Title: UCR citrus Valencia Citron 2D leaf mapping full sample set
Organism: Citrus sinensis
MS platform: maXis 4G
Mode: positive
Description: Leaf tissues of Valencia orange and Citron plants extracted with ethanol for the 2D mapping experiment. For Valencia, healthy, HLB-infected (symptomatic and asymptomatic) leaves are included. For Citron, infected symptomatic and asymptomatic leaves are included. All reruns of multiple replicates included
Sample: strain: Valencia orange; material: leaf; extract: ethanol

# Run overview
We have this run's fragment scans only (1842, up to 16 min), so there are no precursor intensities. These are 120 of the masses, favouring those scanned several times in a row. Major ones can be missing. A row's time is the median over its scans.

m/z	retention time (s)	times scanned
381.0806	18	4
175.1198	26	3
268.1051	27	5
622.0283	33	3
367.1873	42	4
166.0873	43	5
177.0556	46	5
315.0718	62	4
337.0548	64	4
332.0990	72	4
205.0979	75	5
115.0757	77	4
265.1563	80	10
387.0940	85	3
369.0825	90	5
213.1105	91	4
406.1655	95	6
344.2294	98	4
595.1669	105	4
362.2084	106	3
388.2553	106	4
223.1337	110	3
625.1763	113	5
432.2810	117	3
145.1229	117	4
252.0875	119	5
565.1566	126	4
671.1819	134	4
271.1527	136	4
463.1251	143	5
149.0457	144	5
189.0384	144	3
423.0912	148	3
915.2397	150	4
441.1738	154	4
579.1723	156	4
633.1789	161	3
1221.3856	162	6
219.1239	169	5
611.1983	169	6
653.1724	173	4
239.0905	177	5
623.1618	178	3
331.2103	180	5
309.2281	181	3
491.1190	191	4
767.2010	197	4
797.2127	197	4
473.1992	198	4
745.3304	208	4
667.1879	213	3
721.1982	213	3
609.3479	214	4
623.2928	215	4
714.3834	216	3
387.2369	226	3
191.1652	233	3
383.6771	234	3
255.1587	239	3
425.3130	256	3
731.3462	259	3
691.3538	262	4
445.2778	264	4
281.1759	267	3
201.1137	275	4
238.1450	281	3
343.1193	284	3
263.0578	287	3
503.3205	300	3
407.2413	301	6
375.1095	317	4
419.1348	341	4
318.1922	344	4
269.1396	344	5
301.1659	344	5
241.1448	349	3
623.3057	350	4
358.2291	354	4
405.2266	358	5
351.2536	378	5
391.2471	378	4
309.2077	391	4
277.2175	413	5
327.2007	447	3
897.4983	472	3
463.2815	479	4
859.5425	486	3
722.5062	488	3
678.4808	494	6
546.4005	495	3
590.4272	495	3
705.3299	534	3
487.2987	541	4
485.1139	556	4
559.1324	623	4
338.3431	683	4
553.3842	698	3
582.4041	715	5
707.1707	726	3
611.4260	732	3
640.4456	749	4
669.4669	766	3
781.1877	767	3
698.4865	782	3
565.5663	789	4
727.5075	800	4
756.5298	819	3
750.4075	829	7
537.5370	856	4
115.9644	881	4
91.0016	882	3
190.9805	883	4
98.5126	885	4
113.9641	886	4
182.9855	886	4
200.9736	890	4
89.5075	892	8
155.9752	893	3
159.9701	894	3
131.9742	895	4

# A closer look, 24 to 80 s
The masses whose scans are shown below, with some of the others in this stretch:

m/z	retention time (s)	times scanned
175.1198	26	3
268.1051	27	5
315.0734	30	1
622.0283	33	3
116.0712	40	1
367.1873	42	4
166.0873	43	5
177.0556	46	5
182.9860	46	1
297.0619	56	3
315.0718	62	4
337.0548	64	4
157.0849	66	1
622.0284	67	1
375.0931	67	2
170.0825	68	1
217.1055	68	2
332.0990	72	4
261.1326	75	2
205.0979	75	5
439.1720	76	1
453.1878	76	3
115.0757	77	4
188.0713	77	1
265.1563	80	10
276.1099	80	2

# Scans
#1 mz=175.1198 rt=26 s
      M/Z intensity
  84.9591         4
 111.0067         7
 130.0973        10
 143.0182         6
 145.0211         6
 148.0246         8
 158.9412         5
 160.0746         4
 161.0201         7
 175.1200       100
Ion formula probably C6H15N4O2+. A better scan would help confirm this.

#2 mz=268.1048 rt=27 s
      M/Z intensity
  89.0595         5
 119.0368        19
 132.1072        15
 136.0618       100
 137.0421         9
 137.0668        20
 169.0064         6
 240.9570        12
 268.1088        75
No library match. No formula scored well. Precursor loses C5H8O4 to 136.0618.

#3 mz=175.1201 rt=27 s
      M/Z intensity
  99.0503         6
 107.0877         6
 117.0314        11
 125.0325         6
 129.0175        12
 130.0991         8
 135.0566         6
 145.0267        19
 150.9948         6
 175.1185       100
Ion formula probably C6H15N4O2+. A better scan would help confirm this.

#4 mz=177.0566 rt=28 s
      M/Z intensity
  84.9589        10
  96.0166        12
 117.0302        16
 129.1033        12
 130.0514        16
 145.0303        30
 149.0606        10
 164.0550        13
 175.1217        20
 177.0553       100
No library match. No formula scored well. Precursor loses CH4O to 145.0303.

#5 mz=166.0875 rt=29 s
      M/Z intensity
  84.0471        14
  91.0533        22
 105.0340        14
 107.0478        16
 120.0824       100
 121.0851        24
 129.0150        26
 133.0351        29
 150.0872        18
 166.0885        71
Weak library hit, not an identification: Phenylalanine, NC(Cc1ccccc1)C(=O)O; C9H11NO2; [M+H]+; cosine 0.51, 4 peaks. Formula candidates: C9H12NO2+ 0.18. Precursor loses CH2O2 to 120.0824.

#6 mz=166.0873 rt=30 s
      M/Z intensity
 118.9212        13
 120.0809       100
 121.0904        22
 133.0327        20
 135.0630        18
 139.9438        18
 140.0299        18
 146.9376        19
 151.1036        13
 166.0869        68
C9H12NO2+; most likely C9H11NO2 as [M+H]+. No structure assigned. Some main peaks are unassigned, so the spectrum may be mixed.

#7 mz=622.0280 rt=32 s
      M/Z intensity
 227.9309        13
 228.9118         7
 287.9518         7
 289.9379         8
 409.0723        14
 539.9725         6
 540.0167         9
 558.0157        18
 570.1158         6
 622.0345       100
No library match. No formula scored well. Precursor loses CH2O2 + H2O to 558.0157.

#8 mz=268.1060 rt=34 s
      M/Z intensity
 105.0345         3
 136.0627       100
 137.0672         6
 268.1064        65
Likely Adenosine, Nc1ncnc2c1ncn2C1OC(CO)C(O)C1O (C10H13N5O4, [M+H]+). Confidence 0.76.
Peak formulas, by exact mass:
- 136.0627 C5H6N5+ protonated adenine
- 268.1064 precursor
Chance of each structure for C10H13N5O4 [M+H]+:
- 76% Adenosine, Nc1ncnc2c1ncn2C1OC(CO)C(O)C1O
- 24% not listed

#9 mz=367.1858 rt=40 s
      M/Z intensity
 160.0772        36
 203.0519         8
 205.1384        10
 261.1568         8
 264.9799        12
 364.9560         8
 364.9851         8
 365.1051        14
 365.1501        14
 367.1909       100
Composition C18H27N2O6+; not identified further. A better scan would help confirm this.

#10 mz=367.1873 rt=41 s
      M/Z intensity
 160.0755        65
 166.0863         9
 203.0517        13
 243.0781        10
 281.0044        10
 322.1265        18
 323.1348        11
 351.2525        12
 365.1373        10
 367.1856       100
Composition C18H27N2O6+; not identified further. A better scan would help confirm this.

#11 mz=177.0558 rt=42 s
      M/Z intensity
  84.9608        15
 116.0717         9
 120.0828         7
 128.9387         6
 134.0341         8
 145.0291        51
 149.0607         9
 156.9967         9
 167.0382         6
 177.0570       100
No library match. No formula scored well. Precursor loses CO to 149.0607, CH4O to 145.0291.

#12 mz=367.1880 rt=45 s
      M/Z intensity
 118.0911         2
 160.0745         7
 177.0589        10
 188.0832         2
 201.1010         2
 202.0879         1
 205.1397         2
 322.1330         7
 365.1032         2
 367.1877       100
C18H27N2O6+; most likely C18H26N2O6 as [M+H]+. No structure assigned. A better scan would help confirm this. Confidence 0.91.
Peak formulas, by exact mass:
- 177.0589 C13H7N+•
- 188.0832 C12H12O2+•
- 202.0879 C12H12NO2+ loss of C6H15NO4
- 367.1877 precursor
Chance of each structure for C18H26N2O6 [M+H]+:
- 48% CN(C)CCc1c[nH]c2ccc(OC3OC(CO)C(O)C(O)C3O)cc12
- 17% CN(C)CCc1c[nH]c2cc(OC3OC(CO)C(O)C(O)C3O)ccc12
- 35% not listed

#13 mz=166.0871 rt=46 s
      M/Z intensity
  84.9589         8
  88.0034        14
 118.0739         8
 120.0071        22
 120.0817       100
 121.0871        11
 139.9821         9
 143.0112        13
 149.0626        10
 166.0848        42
C9H12NO2+; most likely C9H11NO2 as [M+H]+. No structure assigned. Confidence 0.94.
Peak formulas, by exact mass:
- 120.0817 C8H10N+ loss of CH2O2

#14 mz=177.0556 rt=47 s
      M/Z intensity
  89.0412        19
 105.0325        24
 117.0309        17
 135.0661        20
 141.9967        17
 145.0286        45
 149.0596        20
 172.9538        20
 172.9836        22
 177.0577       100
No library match. No formula scored well. Precursor loses CH4O to 145.0286.

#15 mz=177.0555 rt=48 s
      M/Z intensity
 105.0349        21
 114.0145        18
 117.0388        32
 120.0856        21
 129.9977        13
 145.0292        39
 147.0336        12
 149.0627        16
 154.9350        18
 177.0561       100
C10H9O3+; most likely C10H8O3 as [M+H]+. No structure assigned.

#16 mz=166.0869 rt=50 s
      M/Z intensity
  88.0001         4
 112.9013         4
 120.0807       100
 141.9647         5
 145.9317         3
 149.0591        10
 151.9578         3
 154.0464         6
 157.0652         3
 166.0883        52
Likely Phenylalanine, NC(Cc1ccccc1)C(=O)O (C9H11NO2, [M+H]+). A better scan would help confirm this. Confidence 0.77.
Peak formulas, by exact mass:
- 120.0807 C8H10N+ phenylalanine immonium
- 149.0591 C9H9O2+ loss of NH3
- 166.0883 precursor
Chance of each structure for C9H11NO2 [M+H]+:
- 77% Phenylalanine, NC(Cc1ccccc1)C(=O)O
- 23% not listed

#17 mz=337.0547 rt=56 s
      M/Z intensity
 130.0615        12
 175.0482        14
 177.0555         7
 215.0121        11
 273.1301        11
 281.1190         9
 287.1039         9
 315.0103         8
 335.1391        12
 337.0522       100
Ion formula probably C13H14NaO9+. Another ion of the same compound would help confirm this.

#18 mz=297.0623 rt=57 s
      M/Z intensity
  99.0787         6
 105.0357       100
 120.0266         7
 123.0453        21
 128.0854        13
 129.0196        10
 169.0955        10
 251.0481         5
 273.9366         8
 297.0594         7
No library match. No formula scored well.

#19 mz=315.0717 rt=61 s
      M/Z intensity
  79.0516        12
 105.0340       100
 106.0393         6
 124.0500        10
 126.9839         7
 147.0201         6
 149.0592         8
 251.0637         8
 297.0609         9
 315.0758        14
[M+H]+ of C13H14O9; best candidate, uncertain: 2-benzoyloxy-3,4,5-trihydroxyhexanedioic acid, O=C(OC(C(=O)O)C(O)C(O)C(O)C(=O)O)c1ccccc1. A better scan would help confirm this. Confidence 0.59.
Peak formulas, by exact mass:
- 105.0340 C7H5O+
- 149.0592 C9H9O2+ loss of C4H6O7
- 297.0609 C13H13O8+ loss of H2O
- 315.0758 precursor
Chance of each structure for C13H14O9 [M+H]+:
- 59% 2-benzoyloxy-3,4,5-trihydroxyhexanedioic acid, O=C(OC(C(=O)O)C(O)C(O)C(O)C(=O)O)c1ccccc1
- 41% not listed

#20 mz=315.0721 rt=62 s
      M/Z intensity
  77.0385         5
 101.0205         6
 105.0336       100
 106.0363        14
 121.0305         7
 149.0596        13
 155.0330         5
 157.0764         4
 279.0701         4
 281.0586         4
Ion formula probably C13H15O9+. Confidence 0.50.
Peak formulas, by exact mass:
- 77.0385 C6H5+
- 105.0336 C7H5O+
- 149.0596 C9H9O2+ loss of C4H6O7
Chance of each structure for C13H14O9 [M+H]+:
- 48% 2-benzoyloxy-3,4,5-trihydroxyhexanedioic acid, O=C(OC(C(=O)O)C(O)C(O)C(O)C(=O)O)c1ccccc1
- 52% not listed

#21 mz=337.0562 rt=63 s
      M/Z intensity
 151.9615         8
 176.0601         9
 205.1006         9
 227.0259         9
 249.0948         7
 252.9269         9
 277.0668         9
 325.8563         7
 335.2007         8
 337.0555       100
Elutes with scan 19, and the two masses fit one molecule, C13H14O9, as [M+H]+ there and [M+Na]+ here. The ion is then C13H14NaO9+.

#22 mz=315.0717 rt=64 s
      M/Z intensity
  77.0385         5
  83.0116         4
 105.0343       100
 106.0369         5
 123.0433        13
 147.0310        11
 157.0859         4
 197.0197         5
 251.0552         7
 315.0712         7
Ion formula probably C13H15O9+. Another ion of the same compound would help confirm this. Confidence 0.75.
Peak formulas, by exact mass:
- 77.0385 C6H5+
- 105.0343 C7H5O+
- 251.0552 C12H11O6+ loss of CH2O2 + H2O
- 315.0712 precursor

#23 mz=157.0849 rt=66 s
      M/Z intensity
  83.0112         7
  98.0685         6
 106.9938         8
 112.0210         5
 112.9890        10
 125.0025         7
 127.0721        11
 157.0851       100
Ion formula probably C6H14NaO3+. The call may need more than this one scan.

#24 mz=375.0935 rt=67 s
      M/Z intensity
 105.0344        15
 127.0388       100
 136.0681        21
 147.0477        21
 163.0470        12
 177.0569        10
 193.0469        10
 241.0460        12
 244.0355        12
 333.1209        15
Ion formula probably C15H19O11+. A better scan would help confirm this. Confidence 0.87.
Peak formulas, by exact mass:
- 105.0344 C7H5O+
- 127.0388 C6H7O3+

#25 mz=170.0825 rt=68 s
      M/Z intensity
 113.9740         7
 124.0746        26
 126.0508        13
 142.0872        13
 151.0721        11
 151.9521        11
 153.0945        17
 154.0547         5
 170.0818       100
Ion formula probably C8H12NO3+.

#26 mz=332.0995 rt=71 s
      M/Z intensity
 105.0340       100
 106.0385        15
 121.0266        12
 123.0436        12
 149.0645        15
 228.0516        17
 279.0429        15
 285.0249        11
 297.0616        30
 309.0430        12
C13H18NO9+; most likely C13H14O9 as [M+NH4]+. No structure assigned. A better scan would help confirm this. Confidence 0.87.
Peak formulas, by exact mass:
- 105.0340 C7H5O+
- 123.0436 C7H7O2+
- 228.0516 C9H10NO6+ loss of C4H8O3
- 297.0616 C13H13O8+ loss of H2O + NH3
Chance of each structure for C13H14O9 [M+NH4]+:
- 40% 2-benzoyloxy-3,4,5-trihydroxyhexanedioic acid, O=C(OC(C(=O)O)C(O)C(O)C(O)C(=O)O)c1ccccc1
- 3% O=C(OC(C(O)C(=O)O)C(O)C(O)C(=O)O)c1ccccc1 (in silico)
- 57% not listed

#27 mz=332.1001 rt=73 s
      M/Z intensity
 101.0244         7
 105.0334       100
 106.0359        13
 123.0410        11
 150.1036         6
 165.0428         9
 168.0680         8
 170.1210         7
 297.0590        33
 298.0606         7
C13H18NO9+; most likely C13H14O9 as [M+NH4]+. No structure assigned. A better scan would help confirm this. Confidence 0.79.
Peak formulas, by exact mass:
- 101.0244 C4H5O3+
- 105.0334 C7H5O+

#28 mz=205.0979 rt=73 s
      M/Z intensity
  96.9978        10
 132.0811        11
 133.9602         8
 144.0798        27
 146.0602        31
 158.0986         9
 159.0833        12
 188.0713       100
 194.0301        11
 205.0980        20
C11H13N2O2+; most likely C11H12N2O2 as [M+H]+. No structure assigned. Confidence 0.90.
Peak formulas, by exact mass:
- 132.0811 C9H10N+ loss of C2H3NO2
- 146.0602 C9H8NO+ loss of C2H5NO
- 188.0713 C11H10NO2+ loss of NH3
- 205.0980 precursor
Chance of each structure for C11H12N2O2 [M+H]+:
- 26% Tryptophan, NC(Cc1c[nH]c2ccccc12)C(=O)O
- 4% 2-(1H-indol-3-ylmethylamino)acetic acid, O=C(O)CNCc1c[nH]c2ccccc12
- 3% 3-(aminomethyl)-1-methylindole-7-carboxylic acid, Cn1cc(CN)c2cccc(C(=O)O)c21
- 67% not listed

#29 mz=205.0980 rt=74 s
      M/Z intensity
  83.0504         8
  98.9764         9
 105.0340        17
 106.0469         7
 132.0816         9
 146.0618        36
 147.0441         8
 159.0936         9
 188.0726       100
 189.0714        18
C11H13N2O2+; most likely C11H12N2O2 as [M+H]+. No structure assigned. Confidence 0.90.
Peak formulas, by exact mass:
- 83.0504 C5H7O+ loss of C6H6N2O
- 105.0340 C7H5O+ loss of C4H8N2O
- 132.0816 C9H10N+ loss of C2H3NO2
- 146.0618 C9H8NO+ loss of C2H5NO
- 147.0441 C9H7O2+ loss of C2H6N2
- 188.0726 C11H10NO2+ loss of NH3
Chance of each structure for C11H12N2O2 [M+H]+:
- 26% Tryptophan, NC(Cc1c[nH]c2ccccc12)C(=O)O
- 74% not listed

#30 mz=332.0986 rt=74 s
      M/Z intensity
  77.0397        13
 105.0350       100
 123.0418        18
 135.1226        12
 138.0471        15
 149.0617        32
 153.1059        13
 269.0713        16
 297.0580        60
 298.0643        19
Composition C13H18NO9+; not identified further. A better scan would help confirm this.

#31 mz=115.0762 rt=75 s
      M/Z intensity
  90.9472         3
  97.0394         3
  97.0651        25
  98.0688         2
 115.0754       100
C6H11O2+; most likely C6H10O2 as [M+H]+. No structure assigned. Confidence 0.96.
Peak formulas, by exact mass:
- 97.0651 C6H9O+ loss of H2O
- 115.0754 precursor
Chance of each structure for C6H10O2 [M+H]+:
- 17% 2-Hexenoic acid, CCCC=CC(=O)O
- 5% 5-Hexanolide, CC1CCCC(=O)O1
- 5% Gamma-Caprolactone, CCC1CCC(=O)O1
- 3% 4-Methyl-2-pentenoic acid, CC(C)C=CC(=O)O
- 70% not listed

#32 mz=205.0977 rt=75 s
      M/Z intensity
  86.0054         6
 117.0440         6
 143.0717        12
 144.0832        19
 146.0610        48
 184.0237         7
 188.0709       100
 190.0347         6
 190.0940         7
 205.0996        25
Likely Tryptophan, NC(Cc1c[nH]c2ccccc12)C(=O)O (C11H12N2O2, [M+H]+). A better scan would help confirm this. Confidence 0.86.
Peak formulas, by exact mass:
- 146.0610 C9H8NO+ loss of C2H5NO
- 188.0709 C11H10NO2+ loss of NH3
- 205.0996 precursor
Chance of each structure for C11H12N2O2 [M+H]+:
- 86% Tryptophan, NC(Cc1c[nH]c2ccccc12)C(=O)O
- 14% not listed

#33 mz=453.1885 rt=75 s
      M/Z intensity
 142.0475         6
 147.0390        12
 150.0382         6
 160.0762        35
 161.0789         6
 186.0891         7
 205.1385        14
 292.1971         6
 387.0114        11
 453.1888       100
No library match. No formula scored well.

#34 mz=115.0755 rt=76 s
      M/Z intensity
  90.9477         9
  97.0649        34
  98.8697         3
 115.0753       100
C6H11O2+; most likely C6H10O2 as [M+H]+. No structure assigned. Confidence 0.94.
Peak formulas, by exact mass:
- 97.0649 C6H9O+ loss of H2O
- 115.0753 precursor
Chance of each structure for C6H10O2 [M+H]+:
- 30% Gamma-Caprolactone, CCC1CCC(=O)O1
- 70% not listed

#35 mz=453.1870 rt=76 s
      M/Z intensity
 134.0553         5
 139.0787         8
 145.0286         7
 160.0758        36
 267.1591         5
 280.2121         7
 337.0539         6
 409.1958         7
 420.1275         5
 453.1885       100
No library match. No formula scored well. Precursor loses CO2 to 409.1958.

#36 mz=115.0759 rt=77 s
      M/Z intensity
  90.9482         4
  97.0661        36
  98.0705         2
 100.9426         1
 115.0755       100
C6H11O2+; most likely C6H10O2 as [M+H]+. No structure assigned. Confidence 0.92.
Peak formulas, by exact mass:
- 97.0661 C6H9O+ loss of H2O
- 115.0755 precursor
Chance of each structure for C6H10O2 [M+H]+:
- 18% Hexane-2,5-dione, CC(=O)CCC(C)=O
- 4% 5-Hexanolide, CC1CCCC(=O)O1
- 3% Gamma-Caprolactone, CCC1CCC(=O)O1
- 75% not listed

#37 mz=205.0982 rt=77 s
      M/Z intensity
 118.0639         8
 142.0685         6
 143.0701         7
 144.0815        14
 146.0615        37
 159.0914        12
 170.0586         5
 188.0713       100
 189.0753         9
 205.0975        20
Likely Tryptophan, NC(Cc1c[nH]c2ccccc12)C(=O)O (C11H12N2O2, [M+H]+). A better scan would help confirm this. Confidence 0.82.
Peak formulas, by exact mass:
- 144.0815 C10H10N+ loss of CH3NO2
- 146.0615 C9H8NO+ loss of C2H5NO
- 159.0914 C10H11N2+ tryptophan immonium
- 188.0713 C11H10NO2+ loss of NH3
- 205.0975 precursor
Chance of each structure for C11H12N2O2 [M+H]+:
- 82% Tryptophan, NC(Cc1c[nH]c2ccccc12)C(=O)O
- 18% not listed

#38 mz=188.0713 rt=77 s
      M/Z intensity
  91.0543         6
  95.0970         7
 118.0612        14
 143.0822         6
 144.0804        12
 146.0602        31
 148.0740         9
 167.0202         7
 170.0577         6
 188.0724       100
Comes out with scan 32, and the two masses fit one molecule, C11H12N2O2, as [M+H]+ there and [M+H-NH3]+ here. The ion is then C11H10NO2+.

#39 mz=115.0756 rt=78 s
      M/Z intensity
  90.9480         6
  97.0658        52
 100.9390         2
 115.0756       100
C6H11O2+; most likely C6H10O2 as [M+H]+. No structure assigned. Confidence 0.96.
Peak formulas, by exact mass:
- 97.0658 C6H9O+ loss of H2O
- 115.0756 precursor
Chance of each structure for C6H10O2 [M+H]+:
- 31% Caprolactone, O=C1CCCCCO1
- 4% 5-Hexanolide, CC1CCCC(=O)O1
- 4% Hexane-2,5-dione, CC(=O)CCC(C)=O
- 3% Gamma-Caprolactone, CCC1CCC(=O)O1
- 58% not listed

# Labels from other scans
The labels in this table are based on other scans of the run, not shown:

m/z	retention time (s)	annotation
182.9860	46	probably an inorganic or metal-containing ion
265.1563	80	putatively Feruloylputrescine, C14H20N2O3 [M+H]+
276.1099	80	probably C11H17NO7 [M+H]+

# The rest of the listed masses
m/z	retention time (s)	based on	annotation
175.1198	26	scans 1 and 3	tentatively C6H15N4O2+
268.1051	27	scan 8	likely Adenosine, C10H13N5O4 [M+H]+
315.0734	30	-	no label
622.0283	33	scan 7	no label
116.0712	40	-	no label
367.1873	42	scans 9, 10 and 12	probably C18H26N2O6 [M+H]+
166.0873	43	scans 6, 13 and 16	likely Phenylalanine, C9H11NO2 [M+H]+
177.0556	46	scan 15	probably C10H8O3 [M+H]+
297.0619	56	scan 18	no label
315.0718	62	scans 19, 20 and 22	tentatively 2-benzoyloxy-3,4,5-trihydroxyhexanedioic acid, C13H14O9 [M+H]+
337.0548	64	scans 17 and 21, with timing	probably [M+Na]+ of the molecule that gives 315.0718 (C13H14O9)
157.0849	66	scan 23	tentatively C6H14NaO3+
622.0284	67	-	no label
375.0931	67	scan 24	tentatively C15H19O11+
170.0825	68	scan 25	tentatively C8H12NO3+
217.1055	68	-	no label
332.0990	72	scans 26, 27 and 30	probably C13H14O9 [M+NH4]+
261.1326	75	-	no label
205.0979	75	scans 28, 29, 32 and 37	likely Tryptophan, C11H12N2O2 [M+H]+
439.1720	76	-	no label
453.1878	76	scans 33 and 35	no label
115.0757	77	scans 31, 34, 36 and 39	probably C6H10O2 [M+H]+
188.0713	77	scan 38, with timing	probably [M+H-NH3]+ of the molecule that gives 205.0979 (likely Tryptophan)

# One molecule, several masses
- At 62 s, 2 masses probably come from one molecule, tentatively 2-benzoyloxy-3,4,5-trihydroxyhexanedioic acid (C13H14O9): 315.0718 [M+H]+ and 337.0548 [M+Na]+.
- At 75 s, 2 masses probably come from one molecule, likely Tryptophan (C11H12N2O2): 205.0979 [M+H]+ and 188.0713 [M+H-NH3]+.